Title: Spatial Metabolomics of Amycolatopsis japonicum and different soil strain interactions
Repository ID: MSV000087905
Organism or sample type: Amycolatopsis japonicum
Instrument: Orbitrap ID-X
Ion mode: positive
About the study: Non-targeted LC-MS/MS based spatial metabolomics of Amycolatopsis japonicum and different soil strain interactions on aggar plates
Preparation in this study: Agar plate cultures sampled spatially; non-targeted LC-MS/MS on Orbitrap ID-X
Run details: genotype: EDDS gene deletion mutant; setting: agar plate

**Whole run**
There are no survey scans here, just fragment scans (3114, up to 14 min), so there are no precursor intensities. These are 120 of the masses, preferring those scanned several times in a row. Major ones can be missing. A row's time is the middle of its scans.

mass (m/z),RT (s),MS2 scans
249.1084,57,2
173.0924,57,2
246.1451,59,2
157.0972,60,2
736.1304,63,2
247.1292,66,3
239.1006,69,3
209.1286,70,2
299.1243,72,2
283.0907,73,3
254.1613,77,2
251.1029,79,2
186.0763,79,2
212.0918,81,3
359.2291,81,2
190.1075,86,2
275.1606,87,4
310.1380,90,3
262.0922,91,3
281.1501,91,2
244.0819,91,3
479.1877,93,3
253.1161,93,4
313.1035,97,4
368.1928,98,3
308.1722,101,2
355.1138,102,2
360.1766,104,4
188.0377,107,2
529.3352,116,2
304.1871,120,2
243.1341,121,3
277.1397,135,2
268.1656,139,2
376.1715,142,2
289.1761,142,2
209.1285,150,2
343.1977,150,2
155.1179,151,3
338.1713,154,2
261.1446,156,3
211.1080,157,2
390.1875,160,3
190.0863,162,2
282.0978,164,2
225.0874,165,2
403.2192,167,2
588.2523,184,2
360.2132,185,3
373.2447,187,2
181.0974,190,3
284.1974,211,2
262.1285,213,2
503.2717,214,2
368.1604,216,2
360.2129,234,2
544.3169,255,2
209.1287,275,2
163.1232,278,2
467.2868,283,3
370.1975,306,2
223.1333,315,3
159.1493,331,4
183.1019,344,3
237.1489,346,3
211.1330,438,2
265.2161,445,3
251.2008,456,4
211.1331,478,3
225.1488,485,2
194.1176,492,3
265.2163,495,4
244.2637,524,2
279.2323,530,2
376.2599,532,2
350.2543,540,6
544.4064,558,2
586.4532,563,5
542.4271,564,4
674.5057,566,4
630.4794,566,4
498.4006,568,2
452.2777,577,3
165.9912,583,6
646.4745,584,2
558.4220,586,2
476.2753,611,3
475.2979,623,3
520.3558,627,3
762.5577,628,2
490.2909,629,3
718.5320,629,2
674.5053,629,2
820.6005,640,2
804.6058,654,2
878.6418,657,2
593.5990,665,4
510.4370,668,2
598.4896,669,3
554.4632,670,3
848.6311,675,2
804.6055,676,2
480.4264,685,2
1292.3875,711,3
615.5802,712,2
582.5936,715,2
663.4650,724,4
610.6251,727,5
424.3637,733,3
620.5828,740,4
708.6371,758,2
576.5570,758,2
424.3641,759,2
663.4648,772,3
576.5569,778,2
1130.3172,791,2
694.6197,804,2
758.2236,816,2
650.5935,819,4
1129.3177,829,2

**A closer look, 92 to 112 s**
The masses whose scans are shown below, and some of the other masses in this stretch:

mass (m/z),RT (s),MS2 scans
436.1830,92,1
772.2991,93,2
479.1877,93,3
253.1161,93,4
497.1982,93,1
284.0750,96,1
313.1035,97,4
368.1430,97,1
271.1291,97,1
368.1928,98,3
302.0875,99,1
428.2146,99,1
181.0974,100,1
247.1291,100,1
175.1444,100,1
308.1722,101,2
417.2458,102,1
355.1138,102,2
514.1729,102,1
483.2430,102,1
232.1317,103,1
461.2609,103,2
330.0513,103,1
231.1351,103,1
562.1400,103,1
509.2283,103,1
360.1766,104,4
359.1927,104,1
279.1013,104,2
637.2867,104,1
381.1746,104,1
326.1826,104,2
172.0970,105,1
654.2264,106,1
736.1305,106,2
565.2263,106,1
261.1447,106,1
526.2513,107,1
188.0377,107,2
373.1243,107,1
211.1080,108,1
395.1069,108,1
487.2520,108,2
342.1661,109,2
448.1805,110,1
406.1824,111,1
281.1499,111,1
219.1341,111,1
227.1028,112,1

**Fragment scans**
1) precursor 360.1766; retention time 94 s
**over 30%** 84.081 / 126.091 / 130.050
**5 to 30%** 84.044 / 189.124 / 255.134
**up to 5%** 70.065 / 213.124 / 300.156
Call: Likely formula C15H25N3O7 ([M+H]+, ion C15H26N3O7+). Likely class: Carboxylic acids and derivatives.
Possible structures for C15H25N3O7 [M+H]+ (probability):
- CC(=O)NCCCCC(NC(=O)CCC(NC(C)=O)C(=O)O)C(=O)O (in silico): 0.16
- CC(=O)NC(CCCCNC(=O)CCC(NC(C)=O)C(=O)O)C(=O)O (in silico): 0.03
- not listed: 0.81
Peak assignments:
- 300.156 = C13H22N3O5+ (C2H4O2 lost)
- 255.134 = C12H19N2O4+ (C3H7NO3 lost)
- 189.124 = C8H17N2O3+ (C7H9NO4 lost)
- 130.050 = C5H8NO3+
- 126.091 = C7H12NO+
- 84.081 = C5H10N+
- 84.044 = C4H6NO+

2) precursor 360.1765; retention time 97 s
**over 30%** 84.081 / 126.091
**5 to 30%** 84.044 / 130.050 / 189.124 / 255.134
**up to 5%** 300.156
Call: Likely formula C15H25N3O7 ([M+H]+, ion C15H26N3O7+). Likely class: Carboxylic acids and derivatives.
Possible structures for C15H25N3O7 [M+H]+ (probability):
- CC(=O)NCCCCC(NC(=O)CCC(NC(C)=O)C(=O)O)C(=O)O (in silico): 0.16
- CC(=O)NC(CCCCNC(=O)CCC(NC(C)=O)C(=O)O)C(=O)O (in silico): 0.03
- not listed: 0.81
Peak assignments:
- 255.134 = C12H19N2O4+ (C3H7NO3 lost)
- 189.124 = C8H17N2O3+ (C7H9NO4 lost)
- 130.050 = C5H8NO3+
- 126.091 = C7H12NO+
- 84.081 = C5H10N+
- 84.044 = C4H6NO+

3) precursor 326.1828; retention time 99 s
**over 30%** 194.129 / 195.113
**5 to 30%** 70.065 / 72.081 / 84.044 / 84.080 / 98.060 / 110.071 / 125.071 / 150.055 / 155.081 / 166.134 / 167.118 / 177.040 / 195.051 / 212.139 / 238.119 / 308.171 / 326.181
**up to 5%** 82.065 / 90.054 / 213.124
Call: Likely formula C14H23N5O4 ([M+H]+, ion C14H24N5O4+). Likely class: Carboxylic acids and derivatives.
Peak assignments:
- 326.181 = C14H24N5O4+ precursor
- 308.171 = C14H22N5O3+ (H2O lost)
- 238.119 = C11H16N3O3+ (C3H8N2O lost)
- 213.124 = C10H17N2O3+ (C4H7N3O lost)
- 212.139 = C10H18N3O2+ (C4H6N2O2 lost)
- 195.113 = C10H15N2O2+ (C4H9N3O2 lost)
- 195.051 = C7H7N4O3+ (C7H17NO lost)
- 194.129 = C10H16N3O+ (C4H8N2O3 lost)
- 177.040 = C7H5N4O2+
- 167.118 = C9H15N2O+ (C5H9N3O3 lost)
- 166.134 = C9H16N3+ (C5H8N2O4 lost)
- 155.081 = C7H11N2O2+ (C7H13N3O2 lost)
- 150.055 = C8H8NO2+ (C6H16N4O2 lost)
- 125.071 = C6H9N2O+
- 110.071 = C5H8N3+
- 98.060 = C5H8NO+
- 90.054 = C3H8NO2+
- 84.080 = C5H10N+
- 84.044 = C4H6NO+
- 82.065 = C5H8N+
- 72.081 = C4H10N+
- 70.065 = C4H8N+

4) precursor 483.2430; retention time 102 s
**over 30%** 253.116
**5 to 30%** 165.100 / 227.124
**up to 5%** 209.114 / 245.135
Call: Ion formula C20H36N4NaO8+; adduct and structure open. Likely class: Carboxylic acids and derivatives.
Peak assignments:
- 253.116 = C10H18N2NaO4+
- 165.100 = C7H14N2NaO+

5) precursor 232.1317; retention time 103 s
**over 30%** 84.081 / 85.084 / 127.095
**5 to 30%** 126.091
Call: By mass alone: 126.091 C7H12NO+, 84.081 C5H10N+.

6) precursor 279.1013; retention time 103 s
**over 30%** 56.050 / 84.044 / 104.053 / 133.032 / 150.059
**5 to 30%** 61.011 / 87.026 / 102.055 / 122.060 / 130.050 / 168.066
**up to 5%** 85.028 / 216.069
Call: [M+H]+ of gamma-Glutamylmethionine (C10H18N2O5S); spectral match. CSCCC(NC(=O)CCC(N)C(=O)O)C(=O)O. Class: Carboxylic acids and derivatives.
Peak assignments:
- 168.066 = C8H10NO3+
- 150.059 = C5H12NO2S+ (*NC(CCSC)C(=O)O)
- 133.032 = C5H9O2S+ (*C(CCSC)C(=O)O)
- 130.050 = C5H8NO3+ (*C(=O)CCC(N)C(=O)O)
- 122.060 = C7H8NO+
- 104.053 = C4H10NS+ (C6H9NO5 lost)
- 102.055 = C4H8NO2+ (*CCC(N)C(=O)O)
- 87.026 = C4H7S+ (C6H12N2O5 lost)
- 84.044 = C4H6NO+ (C6H13NO4S lost)
- 61.011 = C2H5S+
- 56.050 = C3H6N+

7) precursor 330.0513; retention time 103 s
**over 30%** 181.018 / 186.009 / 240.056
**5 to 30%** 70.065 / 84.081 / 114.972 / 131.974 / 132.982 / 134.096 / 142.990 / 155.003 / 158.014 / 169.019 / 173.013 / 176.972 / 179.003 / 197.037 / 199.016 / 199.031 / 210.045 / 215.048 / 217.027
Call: By mass alone: 84.081 C5H10N+, 70.065 C4H8N+.

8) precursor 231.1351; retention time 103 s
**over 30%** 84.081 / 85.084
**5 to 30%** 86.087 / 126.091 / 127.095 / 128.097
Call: Likely N,N'-Diacetyl-lysine, CC(=O)NCCCCC(NC(C)=O)C(=O)O (C10H18N2O4, [M+H]+).
Possible structures for C10H18N2O4 [M+H]+ (probability):
- N,N'-Diacetyl-lysine, CC(=O)NCCCCC(NC(C)=O)C(=O)O: 0.75
- not listed: 0.25
Peak assignments:
- 126.091 = C7H12NO+ (C3H7NO3 lost)
- 84.081 = C5H10N+ (C5H9NO4 lost)

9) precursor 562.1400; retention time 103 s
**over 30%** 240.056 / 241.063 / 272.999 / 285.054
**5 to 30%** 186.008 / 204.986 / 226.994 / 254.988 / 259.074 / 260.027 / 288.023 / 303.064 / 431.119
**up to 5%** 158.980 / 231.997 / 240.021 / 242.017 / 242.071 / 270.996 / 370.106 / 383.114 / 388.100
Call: No annotation.

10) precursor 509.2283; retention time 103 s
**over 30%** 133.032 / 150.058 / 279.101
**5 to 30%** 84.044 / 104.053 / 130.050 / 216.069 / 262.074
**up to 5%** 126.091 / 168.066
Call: By mass alone: 130.050 C5H8NO3+, 84.044 C4H6NO+.

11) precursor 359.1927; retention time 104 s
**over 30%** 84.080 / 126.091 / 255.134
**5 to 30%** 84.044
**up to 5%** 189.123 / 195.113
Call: Ion formula C15H27N4O6+; adduct and structure open. Likely class: Carboxylic acids and derivatives.
Peak assignments:
- 255.134 = C12H19N2O4+ (C3H8N2O2 lost)
- 195.113 = C10H15N2O2+ (C5H12N2O4 lost)
- 189.123 = C8H17N2O3+ (C7H10N2O3 lost)
- 126.091 = C7H12NO+
- 84.080 = C5H10N+
- 84.044 = C4H6NO+

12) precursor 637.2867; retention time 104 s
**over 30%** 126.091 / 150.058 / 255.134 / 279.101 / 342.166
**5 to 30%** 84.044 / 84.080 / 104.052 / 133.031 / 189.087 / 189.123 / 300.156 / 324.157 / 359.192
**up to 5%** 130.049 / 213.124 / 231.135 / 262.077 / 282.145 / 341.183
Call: By mass alone: 126.091 C7H12NO+, 84.080 C5H10N+, 84.044 C4H6NO+.

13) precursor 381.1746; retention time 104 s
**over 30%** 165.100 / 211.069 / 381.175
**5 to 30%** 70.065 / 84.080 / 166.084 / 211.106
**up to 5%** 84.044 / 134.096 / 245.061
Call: Likely formula C15H26N4O6 ([M+Na]+, ion C15H26N4NaO6+). Likely class: Carboxylic acids and derivatives.
Possible structures for C15H26N4O6 [M+Na]+ (probability):
- CC(=O)NCCCCC(NC(=O)C(CCC(N)=O)NC(C)=O)C(=O)O (in silico): 0.17
- CC(=O)NCCCCC(NC(=O)C(C)NC(=O)CNC(C)=O)C(=O)O: 0.07
- not listed: 0.76
Peak assignments:
- 381.175 = C15H26N4NaO6+ precursor
- 211.106 = C8H16N2NaO3+ (C7H10N2O3 lost)
- 211.069 = C7H12N2NaO4+ (C8H14N2O2 lost)
- 166.084 = C7H13NNaO2+
- 165.100 = C7H14N2NaO+
- 134.096 = C9H12N+
- 84.080 = C5H10N+
- 84.044 = C4H6NO+
- 70.065 = C4H8N+

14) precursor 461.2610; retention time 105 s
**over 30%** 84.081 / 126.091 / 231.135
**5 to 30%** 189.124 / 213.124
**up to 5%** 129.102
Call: Ion formula C20H37N4O8+; adduct and structure open. Likely class: Carboxylic acids and derivatives.
Peak assignments:
- 231.135 = C10H19N2O4+
- 213.124 = C10H17N2O3+
- 189.124 = C8H17N2O3+
- 126.091 = C7H12NO+
- 84.081 = C5H10N+

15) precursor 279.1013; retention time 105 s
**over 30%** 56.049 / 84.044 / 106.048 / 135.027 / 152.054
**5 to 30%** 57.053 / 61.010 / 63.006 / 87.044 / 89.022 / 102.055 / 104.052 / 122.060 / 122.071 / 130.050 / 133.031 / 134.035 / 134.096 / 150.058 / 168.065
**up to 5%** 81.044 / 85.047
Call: [M+H]+ of C10H18N2O5S; probably gamma-Glutamylmethionine, CSCCC(NC(=O)CCC(N)C(=O)O)C(=O)O or a near isomer. Likely class: Carboxylic acids and derivatives.
Possible structures for C10H18N2O5S [M+H]+ (probability):
- gamma-Glutamylmethionine, CSCCC(NC(=O)CCC(N)C(=O)O)C(=O)O: 0.13
- not listed: 0.87
Peak assignments:
- 168.065 = C8H10NO3+
- 150.058 = C5H12NO2S+ (C5H7NO3 lost)
- 134.096 = C9H12N+
- 133.031 = C5H9O2S+ (C5H10N2O3 lost)
- 130.050 = C5H8NO3+ (C5H11NO2S lost)
- 122.060 = C7H8NO+
- 104.052 = C4H10NS+ (C6H9NO5 lost)
- 102.055 = C4H8NO2+ (C6H11NO3S lost)
- 87.044 = C4H7O2+ (C6H12N2O3S lost)
- 84.044 = C4H6NO+ (C6H13NO4S lost)
- 81.044 = C4H5N2+ (C6H14O5S lost)
- 61.010 = C2H5S+
- 56.049 = C3H6N+

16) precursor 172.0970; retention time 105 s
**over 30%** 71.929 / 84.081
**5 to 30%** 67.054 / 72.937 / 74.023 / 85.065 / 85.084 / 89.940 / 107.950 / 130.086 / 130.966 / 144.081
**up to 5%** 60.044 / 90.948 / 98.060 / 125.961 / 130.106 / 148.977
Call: Ion formula C8H14NO3+; adduct and structure open. Some main peaks are unassigned, so the spectrum may be mixed.

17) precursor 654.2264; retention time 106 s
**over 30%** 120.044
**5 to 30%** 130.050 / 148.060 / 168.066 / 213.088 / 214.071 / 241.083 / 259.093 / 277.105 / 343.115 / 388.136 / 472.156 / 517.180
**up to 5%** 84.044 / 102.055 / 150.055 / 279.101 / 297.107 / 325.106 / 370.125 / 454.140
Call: Likely formula C27H35N5O14 ([M+H]+, ion C27H36N5O14+). Likely class: Carboxylic acids and derivatives.
Possible structures for C27H35N5O14 [M+H]+ (probability):
- Nc1ccc(C(=O)NC(CCC(=O)NC(CCC(=O)NC(CCC(=O)NC(CCC(=O)O)C(=O)O)C(=O)O)C(=O)O)C(=O)O)cc1 (in silico): 0.22
- not listed: 0.78
Peak assignments:
- 472.156 = C19H26N3O11+ (C8H10N2O3 lost)
- 343.115 = C14H19N2O8+
- 259.093 = C10H15N2O6+
- 241.083 = C10H13N2O5+
- 214.071 = C9H12NO5+
- 213.088 = C9H13N2O4+
- 168.066 = C8H10NO3+
- 150.055 = C8H8NO2+
- 148.060 = C5H10NO4+
- 130.050 = C5H8NO3+
- 120.044 = C7H6NO+

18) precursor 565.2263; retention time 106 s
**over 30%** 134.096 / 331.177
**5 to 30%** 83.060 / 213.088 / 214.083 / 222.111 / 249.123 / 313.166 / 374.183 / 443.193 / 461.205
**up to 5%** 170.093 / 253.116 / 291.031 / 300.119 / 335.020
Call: By mass alone: 134.096 C9H12N+, 83.060 C4H7N2+.

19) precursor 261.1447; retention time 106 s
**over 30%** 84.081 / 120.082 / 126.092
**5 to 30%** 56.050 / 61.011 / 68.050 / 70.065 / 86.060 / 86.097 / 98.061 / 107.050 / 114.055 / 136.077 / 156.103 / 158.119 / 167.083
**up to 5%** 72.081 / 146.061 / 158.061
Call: Likely formula C11H20N2O5 ([M+H]+, ion C11H21N2O5+). Likely class: Carboxylic acids and derivatives.
Peak assignments:
- 126.092 = C7H12NO+ (C4H9NO4 lost)
- 120.082 = C8H10N+
- 114.055 = C5H8NO2+ (C6H13NO3 lost)
- 107.050 = C7H7O+
- 98.061 = C5H8NO+ (C6H13NO4 lost)
- 86.097 = C5H12N+ (C6H9NO5 lost)
- 86.060 = C4H8NO+ (C7H13NO4 lost)
- 84.081 = C5H10N+ (C6H11NO5 lost)
- 70.065 = C4H8N+ (C7H13NO5 lost)
- 68.050 = C4H6N+ (C7H15NO5 lost)
- 56.050 = C3H6N+

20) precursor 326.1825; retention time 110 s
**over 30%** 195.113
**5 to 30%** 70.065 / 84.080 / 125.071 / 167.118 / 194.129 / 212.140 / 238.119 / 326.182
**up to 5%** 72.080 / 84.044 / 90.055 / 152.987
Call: Likely formula C14H23N5O4 ([M+H]+, ion C14H24N5O4+). Likely class: Carboxylic acids and derivatives.
Peak assignments:
- 326.182 = C14H24N5O4+ precursor
- 238.119 = C11H16N3O3+ (C3H8N2O lost)
- 212.140 = C10H18N3O2+ (C4H6N2O2 lost)
- 195.113 = C10H15N2O2+ (C4H9N3O2 lost)
- 194.129 = C10H16N3O+ (C4H8N2O3 lost)
- 167.118 = C9H15N2O+ (C5H9N3O3 lost)
- 125.071 = C6H9N2O+
- 84.080 = C5H10N+
- 72.080 = C4H10N+
- 70.065 = C4H8N+

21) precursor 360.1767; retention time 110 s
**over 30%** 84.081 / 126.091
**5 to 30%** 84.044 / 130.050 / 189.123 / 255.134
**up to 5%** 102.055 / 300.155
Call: Likely formula C15H25N3O7 ([M+H]+, ion C15H26N3O7+). Likely class: Carboxylic acids and derivatives.
Possible structures for C15H25N3O7 [M+H]+ (probability):
- CC(=O)NCCCCC(NC(=O)CCC(NC(C)=O)C(=O)O)C(=O)O (in silico): 0.16
- CC(=O)NC(CCCCNC(=O)CCC(NC(C)=O)C(=O)O)C(=O)O (in silico): 0.03
- not listed: 0.81
Peak assignments:
- 255.134 = C12H19N2O4+ (C3H7NO3 lost)
- 189.123 = C8H17N2O3+ (C7H9NO4 lost)
- 130.050 = C5H8NO3+
- 126.091 = C7H12NO+
- 84.081 = C5H10N+
- 84.044 = C4H6NO+

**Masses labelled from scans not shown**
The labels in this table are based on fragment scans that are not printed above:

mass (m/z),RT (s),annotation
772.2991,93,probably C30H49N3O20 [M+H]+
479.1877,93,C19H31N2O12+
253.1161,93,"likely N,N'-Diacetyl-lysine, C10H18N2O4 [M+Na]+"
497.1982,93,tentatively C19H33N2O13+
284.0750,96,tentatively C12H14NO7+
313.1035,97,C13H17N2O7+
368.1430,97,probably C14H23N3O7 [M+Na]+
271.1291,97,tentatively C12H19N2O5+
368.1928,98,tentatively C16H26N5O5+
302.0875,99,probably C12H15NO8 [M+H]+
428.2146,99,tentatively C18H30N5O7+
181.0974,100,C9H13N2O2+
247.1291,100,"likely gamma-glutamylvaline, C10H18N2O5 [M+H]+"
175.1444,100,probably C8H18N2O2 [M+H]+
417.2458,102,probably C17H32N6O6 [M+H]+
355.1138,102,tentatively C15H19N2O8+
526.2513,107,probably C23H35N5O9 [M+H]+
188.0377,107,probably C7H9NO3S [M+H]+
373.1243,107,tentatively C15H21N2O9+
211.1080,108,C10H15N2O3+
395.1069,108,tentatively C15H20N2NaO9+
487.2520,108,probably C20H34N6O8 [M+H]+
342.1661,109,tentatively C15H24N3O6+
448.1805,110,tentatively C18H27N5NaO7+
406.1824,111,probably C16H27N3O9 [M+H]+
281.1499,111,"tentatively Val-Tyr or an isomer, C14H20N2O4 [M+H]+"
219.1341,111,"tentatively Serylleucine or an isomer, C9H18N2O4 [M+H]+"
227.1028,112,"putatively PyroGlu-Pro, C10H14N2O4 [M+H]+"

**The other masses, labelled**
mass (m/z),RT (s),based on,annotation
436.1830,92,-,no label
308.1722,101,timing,probably [M+H-H2O]+ of the molecule that gives 326.1826 (C14H23N5O4)
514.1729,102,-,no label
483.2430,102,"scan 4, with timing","probably [2M+Na]+ of the molecule that gives 231.1351 (likely N,N'-Diacetyl-lysine)"
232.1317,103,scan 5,no label
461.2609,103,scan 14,C20H37N4O8+
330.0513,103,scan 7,no label
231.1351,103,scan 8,"likely N,N'-Diacetyl-lysine, C10H18N2O4 [M+H]+"
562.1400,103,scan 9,no label
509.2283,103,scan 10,no label
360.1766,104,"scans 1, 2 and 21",probably C15H25N3O7 [M+H]+
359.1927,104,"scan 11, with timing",probably [M+H]+ of the molecule that gives 381.1746 (C15H26N4O6)
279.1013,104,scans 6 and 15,"putatively gamma-Glutamylmethionine, C10H18N2O5S [M+H]+"
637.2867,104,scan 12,no label
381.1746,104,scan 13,probably C15H26N4O6 [M+Na]+
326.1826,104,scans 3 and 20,probably C14H23N5O4 [M+H]+
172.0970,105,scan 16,probably C8H14NO3+ (the spectrum may be mixed)
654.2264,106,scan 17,probably C27H35N5O14 [M+H]+
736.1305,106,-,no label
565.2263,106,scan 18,no label
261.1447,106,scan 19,probably C11H20N2O5 [M+H]+

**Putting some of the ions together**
- At 103 s, 2 masses probably come from one molecule, likely N,N'-Diacetyl-lysine (C10H18N2O4): 231.1351 [M+H]+ and 483.2430 [2M+Na]+.
- At 104 s, 2 masses probably come from one molecule, C15H26N4O6: 381.1746 [M+Na]+ and 359.1927 [M+H]+.
- At 104 s, 2 masses probably come from one molecule, C14H23N5O4: 326.1826 [M+H]+ and 308.1722 [M+H-H2O]+.